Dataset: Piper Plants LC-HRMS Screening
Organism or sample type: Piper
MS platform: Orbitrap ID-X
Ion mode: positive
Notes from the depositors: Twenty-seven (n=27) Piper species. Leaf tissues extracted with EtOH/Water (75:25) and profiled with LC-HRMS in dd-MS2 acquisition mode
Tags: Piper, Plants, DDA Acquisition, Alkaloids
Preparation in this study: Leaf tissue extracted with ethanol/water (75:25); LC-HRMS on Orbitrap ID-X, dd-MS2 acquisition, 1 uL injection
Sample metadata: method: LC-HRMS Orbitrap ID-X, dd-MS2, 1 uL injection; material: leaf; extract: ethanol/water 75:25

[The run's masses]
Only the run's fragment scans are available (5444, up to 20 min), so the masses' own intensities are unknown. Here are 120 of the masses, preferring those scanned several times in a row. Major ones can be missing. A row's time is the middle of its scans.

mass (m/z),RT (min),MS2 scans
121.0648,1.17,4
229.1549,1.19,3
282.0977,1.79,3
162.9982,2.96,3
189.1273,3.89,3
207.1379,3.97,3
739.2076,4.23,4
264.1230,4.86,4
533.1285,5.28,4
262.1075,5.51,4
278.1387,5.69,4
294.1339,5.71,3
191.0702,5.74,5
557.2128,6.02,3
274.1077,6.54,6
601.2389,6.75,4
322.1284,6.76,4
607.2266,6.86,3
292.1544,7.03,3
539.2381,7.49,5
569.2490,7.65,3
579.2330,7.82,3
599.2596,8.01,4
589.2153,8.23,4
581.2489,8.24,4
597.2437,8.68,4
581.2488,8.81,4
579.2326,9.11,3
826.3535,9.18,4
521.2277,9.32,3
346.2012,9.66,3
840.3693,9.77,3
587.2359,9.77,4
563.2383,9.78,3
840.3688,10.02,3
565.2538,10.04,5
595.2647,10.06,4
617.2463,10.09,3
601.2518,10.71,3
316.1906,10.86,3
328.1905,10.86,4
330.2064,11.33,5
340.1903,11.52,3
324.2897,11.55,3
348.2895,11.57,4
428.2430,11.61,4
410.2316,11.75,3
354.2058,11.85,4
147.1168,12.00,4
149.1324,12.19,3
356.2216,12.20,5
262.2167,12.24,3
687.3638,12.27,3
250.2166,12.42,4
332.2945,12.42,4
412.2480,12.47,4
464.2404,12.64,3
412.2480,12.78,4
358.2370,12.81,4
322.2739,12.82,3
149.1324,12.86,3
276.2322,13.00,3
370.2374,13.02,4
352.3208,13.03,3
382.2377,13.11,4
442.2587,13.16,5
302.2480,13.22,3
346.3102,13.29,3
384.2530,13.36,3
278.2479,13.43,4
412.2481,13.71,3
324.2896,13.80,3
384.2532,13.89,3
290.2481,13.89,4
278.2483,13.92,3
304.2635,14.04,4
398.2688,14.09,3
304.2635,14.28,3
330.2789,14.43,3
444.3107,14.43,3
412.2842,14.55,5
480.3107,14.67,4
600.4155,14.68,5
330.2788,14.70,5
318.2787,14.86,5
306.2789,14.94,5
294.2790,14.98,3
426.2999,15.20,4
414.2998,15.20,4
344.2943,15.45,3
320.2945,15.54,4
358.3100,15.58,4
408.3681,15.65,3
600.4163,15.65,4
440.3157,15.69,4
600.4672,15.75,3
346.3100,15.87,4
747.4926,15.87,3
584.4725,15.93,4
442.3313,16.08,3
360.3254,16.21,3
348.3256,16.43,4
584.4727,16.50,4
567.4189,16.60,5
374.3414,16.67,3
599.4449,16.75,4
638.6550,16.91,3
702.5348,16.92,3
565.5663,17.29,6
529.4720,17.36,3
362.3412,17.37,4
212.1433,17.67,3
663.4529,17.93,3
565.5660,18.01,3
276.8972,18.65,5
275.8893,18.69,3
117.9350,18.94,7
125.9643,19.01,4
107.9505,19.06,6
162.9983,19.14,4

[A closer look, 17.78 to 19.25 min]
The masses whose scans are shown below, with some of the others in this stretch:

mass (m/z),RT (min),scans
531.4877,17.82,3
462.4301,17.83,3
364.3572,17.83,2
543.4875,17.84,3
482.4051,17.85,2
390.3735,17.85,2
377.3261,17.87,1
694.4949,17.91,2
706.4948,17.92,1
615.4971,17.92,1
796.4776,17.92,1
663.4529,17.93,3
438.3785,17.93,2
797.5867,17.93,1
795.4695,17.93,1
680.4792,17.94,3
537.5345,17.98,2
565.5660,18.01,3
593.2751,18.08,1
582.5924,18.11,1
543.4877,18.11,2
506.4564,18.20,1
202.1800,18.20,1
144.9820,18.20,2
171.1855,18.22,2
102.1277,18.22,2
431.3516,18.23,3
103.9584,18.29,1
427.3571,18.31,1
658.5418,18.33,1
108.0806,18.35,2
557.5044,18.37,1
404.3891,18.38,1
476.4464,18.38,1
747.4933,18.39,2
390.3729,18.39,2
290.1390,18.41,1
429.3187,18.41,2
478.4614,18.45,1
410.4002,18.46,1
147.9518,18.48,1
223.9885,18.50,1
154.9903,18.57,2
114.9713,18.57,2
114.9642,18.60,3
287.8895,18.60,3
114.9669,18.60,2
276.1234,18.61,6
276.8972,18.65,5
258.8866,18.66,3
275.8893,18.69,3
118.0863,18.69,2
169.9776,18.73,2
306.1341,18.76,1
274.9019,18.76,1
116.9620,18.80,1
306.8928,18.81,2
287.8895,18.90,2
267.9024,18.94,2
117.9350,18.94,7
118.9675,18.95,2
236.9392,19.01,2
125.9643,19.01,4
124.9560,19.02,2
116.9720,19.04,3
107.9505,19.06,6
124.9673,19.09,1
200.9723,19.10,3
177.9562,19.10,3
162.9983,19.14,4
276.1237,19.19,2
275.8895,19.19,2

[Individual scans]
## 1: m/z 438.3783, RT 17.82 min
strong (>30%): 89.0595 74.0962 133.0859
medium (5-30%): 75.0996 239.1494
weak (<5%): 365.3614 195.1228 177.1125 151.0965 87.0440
The ion is C23H52NO6+. Estimated probability 0.97. Class: Organooxygen compounds.

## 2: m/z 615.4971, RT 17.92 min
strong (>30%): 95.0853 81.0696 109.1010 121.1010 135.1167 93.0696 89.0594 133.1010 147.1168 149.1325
Assigned ions: 121.1010 C9H13+, 109.1010 C8H13+, 95.0853 C7H11+, 81.0696 C6H9+. Ion C39H67O5+, likely [M+H]+ of C39H66O5; structure open. Estimated probability 0.93. Class: Glycerolipids.

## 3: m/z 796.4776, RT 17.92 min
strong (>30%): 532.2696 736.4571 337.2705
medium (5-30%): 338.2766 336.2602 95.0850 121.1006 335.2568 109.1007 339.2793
Mass differences fit C2H4O2 to 736.4571. Fragments with one fitting formula: 121.1006 C9H13+, 109.1007 C8H13+, 95.0850 C7H11+.

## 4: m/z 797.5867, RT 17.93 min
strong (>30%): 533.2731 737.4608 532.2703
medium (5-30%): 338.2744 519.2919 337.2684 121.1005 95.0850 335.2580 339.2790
Fragments with one fitting formula: 121.1005 C9H13+, 95.0850 C7H11+.

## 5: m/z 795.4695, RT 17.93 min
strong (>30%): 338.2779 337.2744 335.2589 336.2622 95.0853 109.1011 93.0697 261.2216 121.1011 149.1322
Fragments with one fitting formula: 149.1322 C11H17+, 121.1011 C9H13+, 109.1011 C8H13+, 95.0853 C7H11+, 93.0697 C7H9+.

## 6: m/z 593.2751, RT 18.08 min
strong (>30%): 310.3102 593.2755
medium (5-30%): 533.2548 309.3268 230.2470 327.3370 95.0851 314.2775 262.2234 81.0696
Fragments with one fitting formula: 95.0851 C7H11+, 81.0696 C6H9+.

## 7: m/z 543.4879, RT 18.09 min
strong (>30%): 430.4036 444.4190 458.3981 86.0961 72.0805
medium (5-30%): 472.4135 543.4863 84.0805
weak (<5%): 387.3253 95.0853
Fragment formulas: 472.4135 C31H54NO2+, 458.3981 C30H52NO2+, 444.4190 C30H54NO+, 430.4036 C29H52NO+, 86.0961 C5H12N+, 72.0805 C4H10N+. Ion C35H63N2O2+, likely [M+H]+ of C35H62N2O2; structure open. Estimated probability 0.75.

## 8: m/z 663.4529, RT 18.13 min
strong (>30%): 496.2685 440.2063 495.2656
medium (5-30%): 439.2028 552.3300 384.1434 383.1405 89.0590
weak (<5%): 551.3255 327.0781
Fragment formulas: 495.2656 C30H40O4P+, 439.2028 C26H32O4P+, 383.1405 C22H24O4P+. [M+H]+ of C42H63O4P; best candidate, uncertain: Tris(2,4-di-tert-butylphenyl)phosphate, CC(C)(C)c1ccc(OP(=O)(Oc2ccc(C(C)(C)C)cc2C(C)(C)C)Oc2ccc(C(C)(C)C)cc2C(C)(C)C)c(C(C)(C)C)c1. Some main peaks are unassigned, so the spectrum may be mixed.

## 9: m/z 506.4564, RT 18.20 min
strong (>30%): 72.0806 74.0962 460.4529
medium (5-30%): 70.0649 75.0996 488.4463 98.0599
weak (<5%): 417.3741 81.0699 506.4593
Mass differences fit H2O to 488.4463. Fragments with one fitting formula: 98.0599 C5H8NO+, 74.0962 C4H12N+, 72.0806 C4H10N+, 70.0649 C4H8N+. Often a marker: 70.0649 (proline immonium); isomers are possible.

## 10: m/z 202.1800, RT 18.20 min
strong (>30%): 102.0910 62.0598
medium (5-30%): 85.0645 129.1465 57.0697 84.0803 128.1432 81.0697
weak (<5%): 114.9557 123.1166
Diagnostic: 84.0803 tetrahydropyridinium (piperidine type). C11H23NO2, seen as [M+H]+. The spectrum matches 4-Hydroxy-1-(2-hydroxyethyl)-2,2,6,6-tetramethylpiperidine, CC1(C)CC(O)CC(C)(C)N1CCO (MSI level 2).

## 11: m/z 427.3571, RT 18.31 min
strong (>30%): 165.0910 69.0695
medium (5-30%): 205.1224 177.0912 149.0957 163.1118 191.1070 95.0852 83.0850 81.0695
Fragment formulas: 205.1224 C13H17O2+, 177.0912 C11H13O2+, 165.0910 C10H13O2+, 69.0695 C5H9+. [M+H]+ of C29H46O2; a weak lead is CC(C)=CCCC(C)=CCCC(C)CCCC1(C)CCc2c(C)c(O)c(C)c(C)c2O1 or something close to it. Estimated probability 0.52.
Candidates for C29H46O2 [M+H]+, with the chance of each: CC(C)=CCCC(C)=CCCC(C)CCCC1(C)CCc2c(C)c(O)c(C)c(C)c2O1 0.30; not listed 0.70

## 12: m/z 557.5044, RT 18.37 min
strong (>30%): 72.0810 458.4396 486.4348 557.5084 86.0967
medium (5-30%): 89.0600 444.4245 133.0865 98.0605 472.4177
Fragments with one fitting formula: 98.0605 C5H8NO+, 89.0600 C4H9O2+, 86.0967 C5H12N+, 72.0810 C4H10N+. Often a marker: 89.0600 (polyethylene glycol unit), 86.0967 (leucine or isoleucine immonium); isomers are possible.

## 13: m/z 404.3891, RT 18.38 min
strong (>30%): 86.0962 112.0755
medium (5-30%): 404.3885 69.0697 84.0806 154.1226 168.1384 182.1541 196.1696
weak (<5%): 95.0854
Fragments: 168.1384 C10H18NO+, 154.1226 C9H16NO+, 112.0755 C6H10NO+, 86.0962 C5H12N+, 84.0806 C5H10N+, 69.0697 C5H9+. Ion C27H50NO+, likely [M+H]+ of C27H49NO; structure open. Estimated probability 0.97.

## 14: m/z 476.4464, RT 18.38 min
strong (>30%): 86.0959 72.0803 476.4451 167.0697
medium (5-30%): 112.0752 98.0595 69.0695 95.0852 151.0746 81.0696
Fragments with one fitting formula: 112.0752 C6H10NO+, 98.0595 C5H8NO+, 86.0959 C5H12N+, 72.0803 C4H10N+, 69.0695 C5H9+. Often a marker: 86.0959 (leucine or isoleucine immonium); isomers are possible.

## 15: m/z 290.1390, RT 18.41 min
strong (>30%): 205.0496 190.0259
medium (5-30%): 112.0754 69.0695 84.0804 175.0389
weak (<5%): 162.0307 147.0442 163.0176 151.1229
Fragment formulas: 205.0496 C11H9O4+, 112.0754 C6H10NO+, 69.0695 C5H9+. [M+H]+ of C16H19NO4; a weak lead is COc1cc2c(cc1C=CC(=O)N1CCCCC1)OCO2 or something close to it. Estimated probability 0.52.
Candidates for C16H19NO4 [M+H]+, with the chance of each: COc1cc2c(cc1C=CC(=O)N1CCCCC1)OCO2 0.40; COc1cc(C=CC(=O)N2CCCCC2)cc2c1OCO2 0.04; not listed 0.56

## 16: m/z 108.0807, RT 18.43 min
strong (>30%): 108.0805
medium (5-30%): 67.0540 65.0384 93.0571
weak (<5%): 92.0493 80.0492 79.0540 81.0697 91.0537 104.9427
Assigned ions: 67.0540 C5H7+, 65.0384 C5H5+. The ion is C7H10N+. Estimated probability 1.00. Class: Pyridines and derivatives.

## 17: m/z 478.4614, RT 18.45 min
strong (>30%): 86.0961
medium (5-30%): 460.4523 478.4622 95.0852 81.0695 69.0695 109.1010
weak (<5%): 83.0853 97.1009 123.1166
Peaks explained: 109.1010 C8H13+, 95.0852 C7H11+, 86.0961 C5H12N+, 83.0853 C6H11+, 81.0695 C6H9+, 69.0695 C5H9+. Ion formula probably C31H60NO2+. Estimated probability 0.87.

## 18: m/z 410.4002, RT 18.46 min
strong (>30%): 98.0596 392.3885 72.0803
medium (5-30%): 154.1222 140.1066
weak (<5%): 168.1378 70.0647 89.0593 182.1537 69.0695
Fragment formulas: 392.3885 C26H50NO+, 168.1378 C10H18NO+, 154.1222 C9H16NO+, 140.1066 C8H14NO+, 98.0596 C5H8NO+, 72.0803 C4H10N+. Ion formula probably C26H52NO2+. Estimated probability 0.61.

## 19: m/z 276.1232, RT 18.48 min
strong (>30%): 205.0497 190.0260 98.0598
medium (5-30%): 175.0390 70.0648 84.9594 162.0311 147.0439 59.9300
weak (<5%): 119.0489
Peaks explained: 205.0497 C11H9O4+, 175.0390 C10H7O3+, 147.0439 C9H7O2+, 98.0598 C5H8NO+, 70.0648 C4H8N+. Ion C15H18NO4+, likely [M+H]+ of C15H17NO4; structure open. Estimated probability 0.99.
Candidates for C15H17NO4 [M+H]+, with the chance of each: COc1cc2c(cc1C=CC(=O)N1CCCC1)OCO2 0.49; COc1cc(C=CC(=O)N2CCCC2)cc2c1OCO2 0.05; not listed 0.46

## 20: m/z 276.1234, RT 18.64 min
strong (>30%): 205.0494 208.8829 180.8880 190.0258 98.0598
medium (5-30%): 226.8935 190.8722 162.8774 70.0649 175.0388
Peaks explained: 205.0494 C11H9O4+, 98.0598 C5H8NO+, 70.0649 C4H8N+. Ion C15H18NO4+, likely [M+H]+ of C15H17NO4; structure open. Estimated probability 0.98.
Candidates for C15H17NO4 [M+H]+, with the chance of each: COc1cc2c(cc1C=CC(=O)N1CCCC1)OCO2 0.20; COc1cc(C=CC(=O)N2CCCC2)cc2c1OCO2 0.05; not listed 0.75

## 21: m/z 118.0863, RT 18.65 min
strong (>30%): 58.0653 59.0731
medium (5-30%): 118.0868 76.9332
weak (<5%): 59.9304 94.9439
The ion is C5H12NO2+. Estimated probability 1.00. Class: Carboxylic acids and derivatives.

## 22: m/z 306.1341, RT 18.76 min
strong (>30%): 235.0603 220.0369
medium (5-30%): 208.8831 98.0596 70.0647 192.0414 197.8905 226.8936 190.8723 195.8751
[M+H]+ of C16H19NO5; a weak lead is COc1c(C=CC(=O)N2CCCC2)cc2c(c1OC)OCO2 or something close to it. Estimated probability 0.50.
Candidates for C16H19NO5 [M+H]+, with the chance of each: COc1c(C=CC(=O)N2CCCC2)cc2c(c1OC)OCO2 0.15; COc1cc(C=CC(=O)N2CCCC2)c(OC)c2c1OCO2 0.08; COc1c(C(=O)C=CN(C)C)c(OC)c2ccoc2c1OC 0.05; not listed 0.72

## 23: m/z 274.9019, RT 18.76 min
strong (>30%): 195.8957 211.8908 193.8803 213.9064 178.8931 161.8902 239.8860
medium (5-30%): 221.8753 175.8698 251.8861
Reads as inorganic or metal-containing ion. Estimated probability 0.80.

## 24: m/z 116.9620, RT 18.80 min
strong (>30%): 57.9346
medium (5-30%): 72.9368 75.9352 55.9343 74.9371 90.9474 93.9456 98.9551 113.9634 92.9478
Reads as inorganic or metal-containing ion. Estimated probability 0.80.

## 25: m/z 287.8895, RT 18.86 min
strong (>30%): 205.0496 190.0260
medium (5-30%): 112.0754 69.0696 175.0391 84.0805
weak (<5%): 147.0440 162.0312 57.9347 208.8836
Reads as inorganic or metal-containing ion. A better scan would help confirm this. Estimated probability 0.78.

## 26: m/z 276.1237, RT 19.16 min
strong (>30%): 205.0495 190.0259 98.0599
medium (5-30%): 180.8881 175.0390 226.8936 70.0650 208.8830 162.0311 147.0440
Fragment formulas: 205.0495 C11H9O4+, 175.0390 C10H7O3+, 98.0599 C5H8NO+, 70.0650 C4H8N+. Ion C15H18NO4+, likely [M+H]+ of C15H17NO4; structure open. Estimated probability 0.98.
Candidates for C15H17NO4 [M+H]+, with the chance of each: COc1cc2c(cc1C=CC(=O)N1CCCC1)OCO2 0.49; COc1cc(C=CC(=O)N2CCCC2)cc2c1OCO2 0.05; not listed 0.46

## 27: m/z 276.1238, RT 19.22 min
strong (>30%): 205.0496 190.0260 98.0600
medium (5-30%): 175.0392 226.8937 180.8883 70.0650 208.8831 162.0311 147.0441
Assigned product ions: 205.0496 C11H9O4+, 175.0392 C10H7O3+, 147.0441 C9H7O2+, 98.0600 C5H8NO+, 70.0650 C4H8N+. Ion C15H18NO4+, likely [M+H]+ of C15H17NO4; structure open. Estimated probability 0.98.
Candidates for C15H17NO4 [M+H]+, with the chance of each: COc1cc2c(cc1C=CC(=O)N1CCCC1)OCO2 0.49; COc1cc(C=CC(=O)N2CCCC2)cc2c1OCO2 0.05; not listed 0.46

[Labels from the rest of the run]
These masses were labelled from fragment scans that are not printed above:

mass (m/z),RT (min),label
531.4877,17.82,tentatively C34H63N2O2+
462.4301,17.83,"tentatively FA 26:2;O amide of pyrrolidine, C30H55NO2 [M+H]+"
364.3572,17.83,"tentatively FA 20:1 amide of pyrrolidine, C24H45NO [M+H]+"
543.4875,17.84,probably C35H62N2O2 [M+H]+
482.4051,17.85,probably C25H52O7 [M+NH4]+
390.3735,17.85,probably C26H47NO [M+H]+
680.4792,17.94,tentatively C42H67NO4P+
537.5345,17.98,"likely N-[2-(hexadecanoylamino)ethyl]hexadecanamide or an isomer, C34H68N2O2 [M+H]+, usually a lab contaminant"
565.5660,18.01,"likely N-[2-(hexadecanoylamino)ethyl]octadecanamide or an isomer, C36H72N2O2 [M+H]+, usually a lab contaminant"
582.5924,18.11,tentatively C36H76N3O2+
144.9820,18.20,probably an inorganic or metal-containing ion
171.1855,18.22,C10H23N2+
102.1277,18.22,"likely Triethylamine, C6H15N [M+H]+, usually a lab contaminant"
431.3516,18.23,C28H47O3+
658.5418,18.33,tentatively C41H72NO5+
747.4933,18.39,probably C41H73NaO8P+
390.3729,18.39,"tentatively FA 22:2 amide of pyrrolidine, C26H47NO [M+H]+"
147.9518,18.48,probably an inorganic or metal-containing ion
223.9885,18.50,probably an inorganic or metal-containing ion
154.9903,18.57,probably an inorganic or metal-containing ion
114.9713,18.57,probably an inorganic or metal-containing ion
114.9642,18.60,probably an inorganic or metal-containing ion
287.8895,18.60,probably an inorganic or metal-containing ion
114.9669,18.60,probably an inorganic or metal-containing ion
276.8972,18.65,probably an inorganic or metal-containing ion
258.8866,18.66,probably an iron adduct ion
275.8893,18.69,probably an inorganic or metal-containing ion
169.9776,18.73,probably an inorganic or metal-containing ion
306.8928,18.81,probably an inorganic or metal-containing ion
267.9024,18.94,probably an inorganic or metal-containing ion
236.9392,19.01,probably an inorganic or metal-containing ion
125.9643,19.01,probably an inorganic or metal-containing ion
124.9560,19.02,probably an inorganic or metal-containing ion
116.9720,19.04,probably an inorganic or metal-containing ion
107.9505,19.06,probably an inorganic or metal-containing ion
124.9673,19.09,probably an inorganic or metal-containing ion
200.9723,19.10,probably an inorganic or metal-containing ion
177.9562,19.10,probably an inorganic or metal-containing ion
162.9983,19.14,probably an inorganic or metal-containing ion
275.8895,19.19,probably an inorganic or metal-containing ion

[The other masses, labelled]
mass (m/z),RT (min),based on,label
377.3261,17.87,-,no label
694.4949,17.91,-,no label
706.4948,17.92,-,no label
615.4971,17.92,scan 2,probably C39H66O5 [M+H]+
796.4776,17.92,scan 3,no label
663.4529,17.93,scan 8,"tentatively Tris(2,4-di-tert-butylphenyl)phosphate, C42H63O4P [M+H]+ (the spectrum may be mixed), usually a lab contaminant"
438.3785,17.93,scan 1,C23H52NO6+
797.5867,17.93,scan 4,no label
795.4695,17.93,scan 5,no label
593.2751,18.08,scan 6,no label
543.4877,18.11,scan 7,probably C35H62N2O2 [M+H]+
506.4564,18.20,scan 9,no label
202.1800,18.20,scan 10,"putatively 4-Hydroxy-1-(2-hydroxyethyl)-2,2,6,6-tetramethylpiperidine, C11H23NO2 [M+H]+, usually a lab contaminant"
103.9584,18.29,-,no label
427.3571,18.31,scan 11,"tentatively CC(C)=CCCC(C)=CCCC(C)CCCC1(C)CCc2c(C)c(O)c(C)c(C)c2O1 or an isomer, C29H46O2 [M+H]+"
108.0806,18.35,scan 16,C7H10N+
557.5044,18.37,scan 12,no label
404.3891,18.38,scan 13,probably C27H49NO [M+H]+
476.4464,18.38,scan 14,no label
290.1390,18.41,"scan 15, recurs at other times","tentatively COc1cc2c(cc1C=CC(=O)N1CCCCC1)OCO2 or an isomer, C16H19NO4 [M+H]+ (perhaps background, or a peak's tail)"
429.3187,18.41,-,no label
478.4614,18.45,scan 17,tentatively C31H60NO2+
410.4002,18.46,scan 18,tentatively C26H52NO2+
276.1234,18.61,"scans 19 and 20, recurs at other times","probably C15H17NO4 [M+H]+ (perhaps background, or a peak's tail)"
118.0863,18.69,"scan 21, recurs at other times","C5H12NO2+ (perhaps background, or a peak's tail)"
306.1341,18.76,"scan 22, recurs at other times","tentatively COc1c(C=CC(=O)N2CCCC2)cc2c(c1OC)OCO2 or an isomer, C16H19NO5 [M+H]+ (perhaps background, or a peak's tail)"
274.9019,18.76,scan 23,probably an inorganic or metal-containing ion
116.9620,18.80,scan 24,probably an inorganic or metal-containing ion
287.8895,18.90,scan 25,probably an inorganic or metal-containing ion
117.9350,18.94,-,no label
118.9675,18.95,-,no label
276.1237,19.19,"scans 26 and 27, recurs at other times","probably C15H17NO4 [M+H]+ (perhaps background, or a peak's tail)"